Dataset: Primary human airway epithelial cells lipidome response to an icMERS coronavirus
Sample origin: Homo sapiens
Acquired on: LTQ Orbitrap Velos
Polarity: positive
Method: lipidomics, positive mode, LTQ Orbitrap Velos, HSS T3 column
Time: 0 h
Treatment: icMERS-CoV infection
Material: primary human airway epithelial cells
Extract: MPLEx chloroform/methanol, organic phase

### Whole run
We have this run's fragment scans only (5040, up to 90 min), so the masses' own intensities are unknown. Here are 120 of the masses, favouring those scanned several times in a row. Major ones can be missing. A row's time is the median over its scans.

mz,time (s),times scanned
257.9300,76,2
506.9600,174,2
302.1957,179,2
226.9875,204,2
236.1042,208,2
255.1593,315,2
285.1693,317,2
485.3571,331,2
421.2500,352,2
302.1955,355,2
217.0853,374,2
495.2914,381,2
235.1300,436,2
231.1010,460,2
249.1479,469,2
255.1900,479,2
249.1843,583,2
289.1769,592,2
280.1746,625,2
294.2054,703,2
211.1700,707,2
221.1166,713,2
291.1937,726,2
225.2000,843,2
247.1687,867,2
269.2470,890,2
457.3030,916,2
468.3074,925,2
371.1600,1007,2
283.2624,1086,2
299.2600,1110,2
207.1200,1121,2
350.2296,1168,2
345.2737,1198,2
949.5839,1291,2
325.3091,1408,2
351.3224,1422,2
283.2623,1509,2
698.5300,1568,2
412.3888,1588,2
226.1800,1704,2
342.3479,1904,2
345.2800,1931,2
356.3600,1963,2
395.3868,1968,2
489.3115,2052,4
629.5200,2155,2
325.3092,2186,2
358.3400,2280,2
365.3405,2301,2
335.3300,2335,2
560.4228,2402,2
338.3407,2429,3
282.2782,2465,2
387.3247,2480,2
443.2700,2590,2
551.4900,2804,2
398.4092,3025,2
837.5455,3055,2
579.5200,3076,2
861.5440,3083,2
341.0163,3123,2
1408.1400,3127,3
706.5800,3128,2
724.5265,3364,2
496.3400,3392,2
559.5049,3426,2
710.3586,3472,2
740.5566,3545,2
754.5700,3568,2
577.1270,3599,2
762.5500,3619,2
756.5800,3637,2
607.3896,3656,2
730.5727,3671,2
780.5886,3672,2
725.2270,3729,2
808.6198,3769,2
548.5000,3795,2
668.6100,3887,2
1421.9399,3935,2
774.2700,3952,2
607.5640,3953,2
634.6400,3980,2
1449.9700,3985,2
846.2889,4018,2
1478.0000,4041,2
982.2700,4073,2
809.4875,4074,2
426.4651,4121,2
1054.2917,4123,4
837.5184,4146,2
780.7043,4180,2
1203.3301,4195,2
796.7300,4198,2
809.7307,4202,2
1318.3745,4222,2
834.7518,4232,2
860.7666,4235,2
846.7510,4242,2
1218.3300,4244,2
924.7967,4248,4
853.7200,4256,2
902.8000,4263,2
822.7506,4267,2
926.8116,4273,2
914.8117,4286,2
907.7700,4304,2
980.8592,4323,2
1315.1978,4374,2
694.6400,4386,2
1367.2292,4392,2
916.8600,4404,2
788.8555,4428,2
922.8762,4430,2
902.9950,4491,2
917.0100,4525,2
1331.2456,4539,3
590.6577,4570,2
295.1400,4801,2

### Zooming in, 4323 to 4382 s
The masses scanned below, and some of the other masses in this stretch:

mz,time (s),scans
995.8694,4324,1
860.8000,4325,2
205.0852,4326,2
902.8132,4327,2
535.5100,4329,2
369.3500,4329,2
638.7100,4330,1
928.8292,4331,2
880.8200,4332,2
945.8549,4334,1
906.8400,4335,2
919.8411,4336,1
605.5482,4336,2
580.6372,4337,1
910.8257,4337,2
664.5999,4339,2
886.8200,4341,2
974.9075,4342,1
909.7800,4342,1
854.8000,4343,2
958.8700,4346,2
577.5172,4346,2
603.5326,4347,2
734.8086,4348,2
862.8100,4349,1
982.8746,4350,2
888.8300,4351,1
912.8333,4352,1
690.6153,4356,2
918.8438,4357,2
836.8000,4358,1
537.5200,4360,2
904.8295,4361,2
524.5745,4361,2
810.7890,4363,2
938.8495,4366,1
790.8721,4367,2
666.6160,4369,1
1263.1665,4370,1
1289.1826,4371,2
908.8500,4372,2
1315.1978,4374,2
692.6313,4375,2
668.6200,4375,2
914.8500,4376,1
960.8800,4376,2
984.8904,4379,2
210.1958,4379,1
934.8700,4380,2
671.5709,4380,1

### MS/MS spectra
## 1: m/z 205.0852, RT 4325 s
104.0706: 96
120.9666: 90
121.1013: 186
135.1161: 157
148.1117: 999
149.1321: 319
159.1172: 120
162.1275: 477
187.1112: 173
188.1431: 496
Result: By mass alone: 121.1013 C9H13+.

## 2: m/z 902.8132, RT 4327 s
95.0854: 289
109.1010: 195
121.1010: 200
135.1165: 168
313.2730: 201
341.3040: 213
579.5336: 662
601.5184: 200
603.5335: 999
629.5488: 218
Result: Lipid: TG 54:3 (C57H104O6, [M+NH4]+). Sum composition; the individual chains are not resolved.
Fragment ions:
- 95.0854: C7H11+
- 109.1010: C8H13+
- 121.1010: C9H13+
- 135.1165: C10H15+
- 313.2730: C19H37O3+
- 341.3040: C21H41O3+
- 579.5336: C37H71O4+
- 601.5184: C39H69O4+
- 603.5335: C39H71O4+
- 629.5488: C41H73O4+

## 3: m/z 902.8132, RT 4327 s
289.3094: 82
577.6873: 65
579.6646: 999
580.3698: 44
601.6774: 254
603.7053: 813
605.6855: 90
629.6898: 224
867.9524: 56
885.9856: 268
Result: The ion is C57H108NO6+.

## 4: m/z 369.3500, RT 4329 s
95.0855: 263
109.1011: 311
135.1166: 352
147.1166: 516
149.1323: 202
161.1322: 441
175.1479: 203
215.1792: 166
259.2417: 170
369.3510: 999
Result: The ion is C27H45+. (p = 1.00). Class: Steroids and steroid derivatives.
Fragment ions:
- 95.0855: C7H11+
- 109.1011: C8H13+
- 135.1166: C10H15+
- 147.1166: C11H15+
- 149.1323: C11H17+
- 161.1322: C12H17+
- 175.1479: C13H19+
- 215.1792: C16H23+
- 259.2417: C19H31+
- 369.3510: precursor

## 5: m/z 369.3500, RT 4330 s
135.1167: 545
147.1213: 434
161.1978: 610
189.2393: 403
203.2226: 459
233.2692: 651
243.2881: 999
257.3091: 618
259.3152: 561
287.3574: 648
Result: The ion is C27H45+. A better scan would help confirm this. Much of the strong signal is not assigned to this ion.

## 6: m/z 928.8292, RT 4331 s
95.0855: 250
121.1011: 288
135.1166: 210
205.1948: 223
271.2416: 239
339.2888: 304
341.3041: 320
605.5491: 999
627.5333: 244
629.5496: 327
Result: Level 3: TG 56:4 | C59H106O6 | [M+NH4]+.
Fragment ions:
- 95.0855: C7H11+
- 121.1011: C9H13+
- 135.1166: C10H15+
- 205.1948: C15H25+
- 271.2416: C20H31+
- 339.2888: C21H39O3+
- 341.3041: C21H41O3+
- 605.5491: C39H73O4+
- 627.5333: C41H71O4+
- 629.5496: C41H73O4+

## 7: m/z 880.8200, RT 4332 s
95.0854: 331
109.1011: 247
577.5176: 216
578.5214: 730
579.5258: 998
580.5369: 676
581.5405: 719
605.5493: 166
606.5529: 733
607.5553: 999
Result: By mass alone: 109.1011 C8H13+, 95.0854 C7H11+.

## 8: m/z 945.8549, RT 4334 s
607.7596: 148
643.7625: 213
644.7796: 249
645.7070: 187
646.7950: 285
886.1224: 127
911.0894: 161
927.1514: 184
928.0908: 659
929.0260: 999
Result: Best ion formula, uncertain: C59H113N2O6+. Another ion of the same compound would help confirm this.

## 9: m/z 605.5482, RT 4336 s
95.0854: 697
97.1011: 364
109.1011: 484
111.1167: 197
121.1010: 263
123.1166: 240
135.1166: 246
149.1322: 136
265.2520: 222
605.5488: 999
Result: The ion is C39H73O4+. (p = 0.96). Class: Glycerolipids.
Fragment ions:
- 95.0854: C7H11+
- 97.1011: C7H13+
- 109.1011: C8H13+
- 111.1167: C8H15+
- 121.1010: C9H13+
- 123.1166: C9H15+
- 135.1166: C10H15+
- 149.1322: C11H17+
- 265.2520: C18H33O+
- 605.5488: precursor

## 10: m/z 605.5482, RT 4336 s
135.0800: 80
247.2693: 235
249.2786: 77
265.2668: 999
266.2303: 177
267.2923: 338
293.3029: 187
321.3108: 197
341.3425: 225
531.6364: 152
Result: Best ion formula, uncertain: C39H73O4+.

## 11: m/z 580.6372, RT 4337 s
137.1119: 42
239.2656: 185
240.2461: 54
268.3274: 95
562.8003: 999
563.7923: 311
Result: Reads as inorganic or metal-containing ion. A better scan would help confirm this. (p = 0.78)

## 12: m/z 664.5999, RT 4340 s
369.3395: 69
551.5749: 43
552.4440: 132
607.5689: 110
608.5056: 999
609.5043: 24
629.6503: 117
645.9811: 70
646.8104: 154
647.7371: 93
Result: Reads as inorganic or metal-containing ion. (p = 0.65)

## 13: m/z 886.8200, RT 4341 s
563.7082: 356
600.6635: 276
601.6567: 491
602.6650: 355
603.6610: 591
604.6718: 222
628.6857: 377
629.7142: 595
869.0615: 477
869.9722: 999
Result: Best ion formula, uncertain: C57H108NO5+. A better scan would help confirm this.

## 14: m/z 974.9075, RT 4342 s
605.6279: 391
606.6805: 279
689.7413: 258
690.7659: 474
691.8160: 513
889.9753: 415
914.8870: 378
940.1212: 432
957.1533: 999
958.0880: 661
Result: Best ion formula, uncertain: C62H120NO6+.

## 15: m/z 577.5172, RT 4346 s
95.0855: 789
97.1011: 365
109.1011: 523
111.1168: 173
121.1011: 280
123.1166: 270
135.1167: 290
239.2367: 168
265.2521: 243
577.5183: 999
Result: The ion is C37H69O4+. (p = 1.00). Class: Glycerolipids.
Fragment ions:
- 95.0855: C7H11+
- 97.1011: C7H13+
- 109.1011: C8H13+
- 111.1168: C8H15+
- 121.1011: C9H13+
- 123.1166: C9H15+
- 135.1167: C10H15+
- 239.2367: C16H31O+
- 265.2521: C18H33O+
- 577.5183: precursor

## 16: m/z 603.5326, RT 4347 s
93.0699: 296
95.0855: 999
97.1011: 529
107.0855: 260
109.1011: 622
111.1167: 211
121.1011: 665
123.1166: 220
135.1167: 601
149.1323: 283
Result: The ion is C39H71O4+. (p = 1.00). Class: Glycerolipids.
Fragment ions:
- 93.0699: C7H9+
- 95.0855: C7H11+
- 97.1011: C7H13+
- 107.0855: C8H11+
- 109.1011: C8H13+
- 111.1167: C8H15+
- 121.1011: C9H13+
- 123.1166: C9H15+
- 135.1167: C10H15+
- 149.1323: C11H17+

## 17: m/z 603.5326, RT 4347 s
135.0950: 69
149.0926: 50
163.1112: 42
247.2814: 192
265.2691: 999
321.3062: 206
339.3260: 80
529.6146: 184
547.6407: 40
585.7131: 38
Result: The ion is C39H71O4+. A better scan would help confirm this. Much of the strong signal is not assigned to this ion.

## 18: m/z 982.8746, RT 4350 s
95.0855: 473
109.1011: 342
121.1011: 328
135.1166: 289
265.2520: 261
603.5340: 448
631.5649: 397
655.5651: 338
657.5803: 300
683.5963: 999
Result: Lipid: TG 60:5 (C63H112O6, [M+NH4]+).
Fragment ions:
- 95.0855: C7H11+
- 109.1011: C8H13+
- 121.1011: C9H13+
- 135.1166: C10H15+
- 265.2520: C18H33O+
- 603.5340: C39H71O4+
- 631.5649: C41H75O4+
- 655.5651: C43H75O4+
- 657.5803: C43H77O4+
- 683.5963: C45H79O4+

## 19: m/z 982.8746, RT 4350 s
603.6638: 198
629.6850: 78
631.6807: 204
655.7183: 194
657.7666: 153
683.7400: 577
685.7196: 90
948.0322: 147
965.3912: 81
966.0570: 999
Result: Best ion formula, uncertain: C63H116NO6+.

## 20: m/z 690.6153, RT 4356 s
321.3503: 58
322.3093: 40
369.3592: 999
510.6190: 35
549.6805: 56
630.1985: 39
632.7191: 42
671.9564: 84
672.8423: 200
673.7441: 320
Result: Best ion formula, uncertain: C47H80NO2+. (p = 0.56).
Fragment ions:
- 321.3503: C23H45+

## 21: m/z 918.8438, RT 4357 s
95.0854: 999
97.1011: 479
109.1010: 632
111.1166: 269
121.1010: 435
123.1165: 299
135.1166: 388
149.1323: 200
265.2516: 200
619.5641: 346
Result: triacylglycerol; TG 55:2; C58H108O6; [M+NH4]+. Sum composition; the individual chains are not resolved.
Fragment ions:
- 95.0854: C7H11+
- 97.1011: C7H13+
- 109.1010: C8H13+
- 111.1166: C8H15+
- 121.1010: C9H13+
- 123.1165: C9H15+
- 135.1166: C10H15+
- 149.1323: C11H17+
- 265.2516: C18H33O+
- 619.5641: C40H75O4+

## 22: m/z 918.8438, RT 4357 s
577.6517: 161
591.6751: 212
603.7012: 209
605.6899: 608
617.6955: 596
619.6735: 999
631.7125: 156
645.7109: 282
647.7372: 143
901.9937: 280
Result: The ion is C58H112NO6+. (p = 0.92). Class: Glycerolipids.
Fragment ions:
- 617.6955: C44H89+
- 619.6735: C43H87O+
- 631.7125: C45H91+

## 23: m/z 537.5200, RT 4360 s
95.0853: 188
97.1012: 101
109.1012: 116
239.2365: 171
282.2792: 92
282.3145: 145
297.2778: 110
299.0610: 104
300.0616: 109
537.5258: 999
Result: By mass alone: 109.1012 C8H13+, 97.1012 C7H13+, 95.0853 C7H11+.

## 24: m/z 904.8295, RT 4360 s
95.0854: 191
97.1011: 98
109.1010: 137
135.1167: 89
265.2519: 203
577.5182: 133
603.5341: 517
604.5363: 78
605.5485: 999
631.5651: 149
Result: triacylglycerol; TG 54:2; C57H106O6; [M+NH4]+.
Fragment ions:
- 95.0854: C7H11+
- 97.1011: C7H13+
- 109.1010: C8H13+
- 135.1167: C10H15+
- 265.2519: C18H33O+
- 577.5182: C37H69O4+
- 603.5341: C39H71O4+
- 605.5485: C39H73O4+
- 631.5651: C41H75O4+

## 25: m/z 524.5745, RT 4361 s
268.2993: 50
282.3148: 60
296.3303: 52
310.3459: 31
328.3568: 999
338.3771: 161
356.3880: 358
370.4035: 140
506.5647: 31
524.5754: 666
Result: The ion is C35H74NO+. (p = 0.98). Class: Organonitrogen compounds.
Fragment ions:
- 268.2993: C18H38N+
- 282.3148: C19H40N+
- 296.3303: C20H42N+
- 328.3568: C21H46NO+
- 338.3771: C23H48N+
- 356.3880: C23H50NO+
- 370.4035: C24H52NO+
- 524.5754: precursor

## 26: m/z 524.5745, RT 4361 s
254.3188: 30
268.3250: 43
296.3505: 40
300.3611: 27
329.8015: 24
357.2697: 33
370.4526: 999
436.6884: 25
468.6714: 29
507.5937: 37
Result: The ion is C35H74NO+. A better scan would help confirm this.

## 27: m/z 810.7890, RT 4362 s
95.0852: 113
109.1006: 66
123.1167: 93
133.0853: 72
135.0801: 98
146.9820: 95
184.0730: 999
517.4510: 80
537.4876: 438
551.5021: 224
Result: By mass alone: 135.0801 C9H11O+, 123.1167 C9H15+, 109.1006 C8H13+, 95.0852 C7H11+.

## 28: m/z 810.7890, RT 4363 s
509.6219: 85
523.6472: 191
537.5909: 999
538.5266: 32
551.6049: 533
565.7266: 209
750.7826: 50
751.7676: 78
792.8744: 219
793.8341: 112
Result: Best ion formula, uncertain: C51H104NO5+. A better scan would help confirm this.

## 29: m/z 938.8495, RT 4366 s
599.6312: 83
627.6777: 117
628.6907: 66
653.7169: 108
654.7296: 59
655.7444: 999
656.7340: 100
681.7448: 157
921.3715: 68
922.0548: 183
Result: Best ion formula, uncertain: C61H112NO5+. A better scan would help confirm this.

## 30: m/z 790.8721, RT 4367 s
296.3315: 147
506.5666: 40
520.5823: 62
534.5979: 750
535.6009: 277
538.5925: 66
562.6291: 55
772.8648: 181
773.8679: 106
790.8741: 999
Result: Likely formula C54H111NO ([M+H]+, ion C54H112NO+). (p = 0.71).
Chance of each structure for C54H111NO [M+H]+:
- N,N-dioctadecyloctadecan-1-amine oxide, CCCCCCCCCCCCCCCCCC[N+]([O-])(CCCCCCCCCCCCCCCCCC)CCCCCCCCCCCCCCCCCC 0.47
- something else 0.53
Fragment ions:
- 296.3315: C20H42N+
- 506.5666: C35H72N+
- 520.5823: C36H74N+
- 534.5979: C37H76N+
- 538.5925: C36H76NO+
- 562.6291: C39H80N+
- 772.8648: C54H110N+ (loss of H2O)
- 790.8741: precursor

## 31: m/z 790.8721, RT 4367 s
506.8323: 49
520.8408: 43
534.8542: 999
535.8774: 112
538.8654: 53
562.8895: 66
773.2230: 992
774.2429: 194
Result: Best ion formula, uncertain: C54H112NO+. A better scan would help confirm this.

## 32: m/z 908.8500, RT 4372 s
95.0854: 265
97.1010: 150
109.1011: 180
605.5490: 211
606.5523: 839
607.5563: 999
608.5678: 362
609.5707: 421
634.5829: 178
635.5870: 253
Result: By mass alone: 109.1011 C8H13+, 97.1010 C7H13+, 95.0854 C7H11+.

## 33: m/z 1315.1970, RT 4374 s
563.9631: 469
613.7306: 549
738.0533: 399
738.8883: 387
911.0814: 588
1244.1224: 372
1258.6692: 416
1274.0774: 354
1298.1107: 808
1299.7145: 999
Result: Best ion formula, uncertain: C90H156NO4+. Another ion of the same compound would help confirm this. Much of the strong signal is not assigned to this ion.

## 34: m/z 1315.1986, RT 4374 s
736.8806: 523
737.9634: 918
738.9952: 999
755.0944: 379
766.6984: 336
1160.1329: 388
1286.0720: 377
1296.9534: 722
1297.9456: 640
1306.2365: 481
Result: Best ion formula, uncertain: C90H156NO4+. Another ion of the same compound would help confirm this. Much of the strong signal is not assigned to this ion.

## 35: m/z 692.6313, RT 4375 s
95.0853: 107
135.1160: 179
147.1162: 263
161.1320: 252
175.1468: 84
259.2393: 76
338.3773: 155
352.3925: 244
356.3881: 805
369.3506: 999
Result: The ion is C47H82NO2+. (p = 0.95). Class: Steroids and steroid derivatives.
Fragment ions:
- 95.0853: C7H11+
- 135.1160: C10H15+
- 147.1162: C11H15+
- 161.1320: C12H17+
- 338.3773: C23H48N+
- 352.3925: C24H50N+
- 356.3881: C23H50NO+
- 369.3506: C27H45+

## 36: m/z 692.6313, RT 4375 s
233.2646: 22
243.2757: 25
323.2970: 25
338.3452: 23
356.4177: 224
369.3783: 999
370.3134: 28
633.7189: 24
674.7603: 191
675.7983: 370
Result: The ion is C47H82NO2+. A better scan would help confirm this. Much of the strong signal is not assigned to this ion.

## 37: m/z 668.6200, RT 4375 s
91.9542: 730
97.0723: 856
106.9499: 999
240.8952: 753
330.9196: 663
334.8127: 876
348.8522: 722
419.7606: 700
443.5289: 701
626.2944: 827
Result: Reads as inorganic or metal-containing ion. (p = 0.65)

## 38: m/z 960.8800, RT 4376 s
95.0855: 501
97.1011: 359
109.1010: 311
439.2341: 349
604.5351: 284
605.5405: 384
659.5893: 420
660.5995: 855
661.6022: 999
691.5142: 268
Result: By mass alone: 109.1010 C8H13+, 97.1011 C7H13+, 95.0855 C7H11+.

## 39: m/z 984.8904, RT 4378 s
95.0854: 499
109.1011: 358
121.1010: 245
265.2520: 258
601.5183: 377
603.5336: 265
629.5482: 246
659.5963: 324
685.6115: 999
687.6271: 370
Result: Level 3: TG 60:4 | C63H114O6 | [M+NH4]+. Only the total of carbons and double bonds is known.
Fragment ions:
- 95.0854: C7H11+
- 109.1011: C8H13+
- 121.1010: C9H13+
- 265.2520: C18H33O+
- 601.5183: C39H69O4+
- 603.5336: C39H71O4+
- 629.5482: C41H73O4+
- 659.5963: C43H79O4+
- 685.6115: C45H81O4+
- 687.6271: C45H83O4+

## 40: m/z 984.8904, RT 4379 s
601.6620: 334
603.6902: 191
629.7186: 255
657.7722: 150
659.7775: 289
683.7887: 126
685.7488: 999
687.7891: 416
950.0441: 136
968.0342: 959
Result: Best ion formula, uncertain: C63H118NO6+.

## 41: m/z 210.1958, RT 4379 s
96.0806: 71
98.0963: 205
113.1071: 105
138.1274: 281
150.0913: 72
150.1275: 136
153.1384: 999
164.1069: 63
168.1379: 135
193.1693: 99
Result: Likely formula C12H23N3 ([M+H]+, ion C12H24N3+). (p = 0.84).
Fragment ions:
- 96.0806: C6H10N+
- 98.0963: C6H12N+
- 113.1071: C6H13N2+ (loss of C6H11N)
- 138.1274: C9H16N+ (loss of C3H8N2)
- 150.1275: C10H16N+ (loss of C2H8N2)
- 153.1384: C9H17N2+ (loss of C3H7N)
- 193.1693: C12H21N2+ (loss of NH3)

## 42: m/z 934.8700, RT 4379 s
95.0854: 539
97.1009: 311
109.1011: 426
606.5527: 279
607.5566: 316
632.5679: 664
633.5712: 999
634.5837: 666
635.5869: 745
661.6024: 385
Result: By mass alone: 109.1011 C8H13+, 97.1009 C7H13+, 95.0854 C7H11+.

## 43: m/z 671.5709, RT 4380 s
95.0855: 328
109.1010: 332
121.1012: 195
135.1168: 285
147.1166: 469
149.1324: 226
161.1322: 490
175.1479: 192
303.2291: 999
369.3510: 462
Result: Likely the lipid CE 18:2 (C45H76O2, [M+Na]+). A better scan would help confirm this. (p = 0.73).
Fragment ions:
- 95.0855: C7H11+
- 109.1010: C8H13+
- 121.1012: C9H13+
- 135.1168: C10H15+
- 147.1166: C11H15+
- 149.1324: C11H17+
- 161.1322: C12H17+
- 175.1479: C13H19+
- 303.2291: C18H32NaO2+
- 369.3510: C27H45+

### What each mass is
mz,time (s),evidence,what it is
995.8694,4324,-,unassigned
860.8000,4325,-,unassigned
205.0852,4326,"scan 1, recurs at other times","unassigned (perhaps background, or a peak's tail)"
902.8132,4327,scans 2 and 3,"TG 54:3, C57H104O6 [M+NH4]+"
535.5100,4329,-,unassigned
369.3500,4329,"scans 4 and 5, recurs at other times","C27H45+ (perhaps background, or a peak's tail)"
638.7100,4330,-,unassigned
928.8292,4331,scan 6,"TG 56:4, C59H106O6 [M+NH4]+"
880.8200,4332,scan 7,unassigned
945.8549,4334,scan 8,tentatively C59H113N2O6+
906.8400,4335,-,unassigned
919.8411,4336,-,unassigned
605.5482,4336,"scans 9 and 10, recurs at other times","C39H73O4+ (perhaps background, or a peak's tail)"
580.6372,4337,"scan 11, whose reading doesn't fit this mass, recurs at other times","unassigned (perhaps background, or a peak's tail)"
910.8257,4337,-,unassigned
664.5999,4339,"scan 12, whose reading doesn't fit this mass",unassigned
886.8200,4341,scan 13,tentatively C57H108NO5+
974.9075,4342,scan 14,tentatively C62H120NO6+
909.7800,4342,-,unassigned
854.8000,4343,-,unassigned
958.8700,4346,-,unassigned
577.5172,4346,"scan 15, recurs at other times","C37H69O4+ (perhaps background, or a peak's tail)"
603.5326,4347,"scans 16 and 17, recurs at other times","C39H71O4+ (perhaps background, or a peak's tail)"
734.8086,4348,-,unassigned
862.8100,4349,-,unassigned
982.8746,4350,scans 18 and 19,"TG 60:5, C63H112O6 [M+NH4]+"
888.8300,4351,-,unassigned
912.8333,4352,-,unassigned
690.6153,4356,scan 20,tentatively C47H80NO2+
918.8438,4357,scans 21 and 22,"TG 55:2, C58H108O6 [M+NH4]+"
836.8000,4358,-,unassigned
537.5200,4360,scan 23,unassigned
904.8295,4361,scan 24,"TG 54:2, C57H106O6 [M+NH4]+"
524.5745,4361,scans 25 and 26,C35H74NO+
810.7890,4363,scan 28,tentatively C51H104NO5+
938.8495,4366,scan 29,tentatively C61H112NO5+
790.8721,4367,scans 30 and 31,probably C54H111NO [M+H]+
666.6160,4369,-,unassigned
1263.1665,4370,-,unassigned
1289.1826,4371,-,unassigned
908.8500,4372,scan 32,unassigned
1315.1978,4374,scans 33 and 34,tentatively C90H156NO4+ (the spectrum may be mixed)
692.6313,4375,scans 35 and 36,C47H82NO2+
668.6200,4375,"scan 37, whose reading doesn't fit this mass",unassigned
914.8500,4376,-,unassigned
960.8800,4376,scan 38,unassigned
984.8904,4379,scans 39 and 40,"TG 60:4, C63H114O6 [M+NH4]+"
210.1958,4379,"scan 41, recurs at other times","probably C12H23N3 [M+H]+ (perhaps background, or a peak's tail)"
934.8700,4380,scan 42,unassigned
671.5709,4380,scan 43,"likely CE 18:2, C45H76O2 [M+Na]+"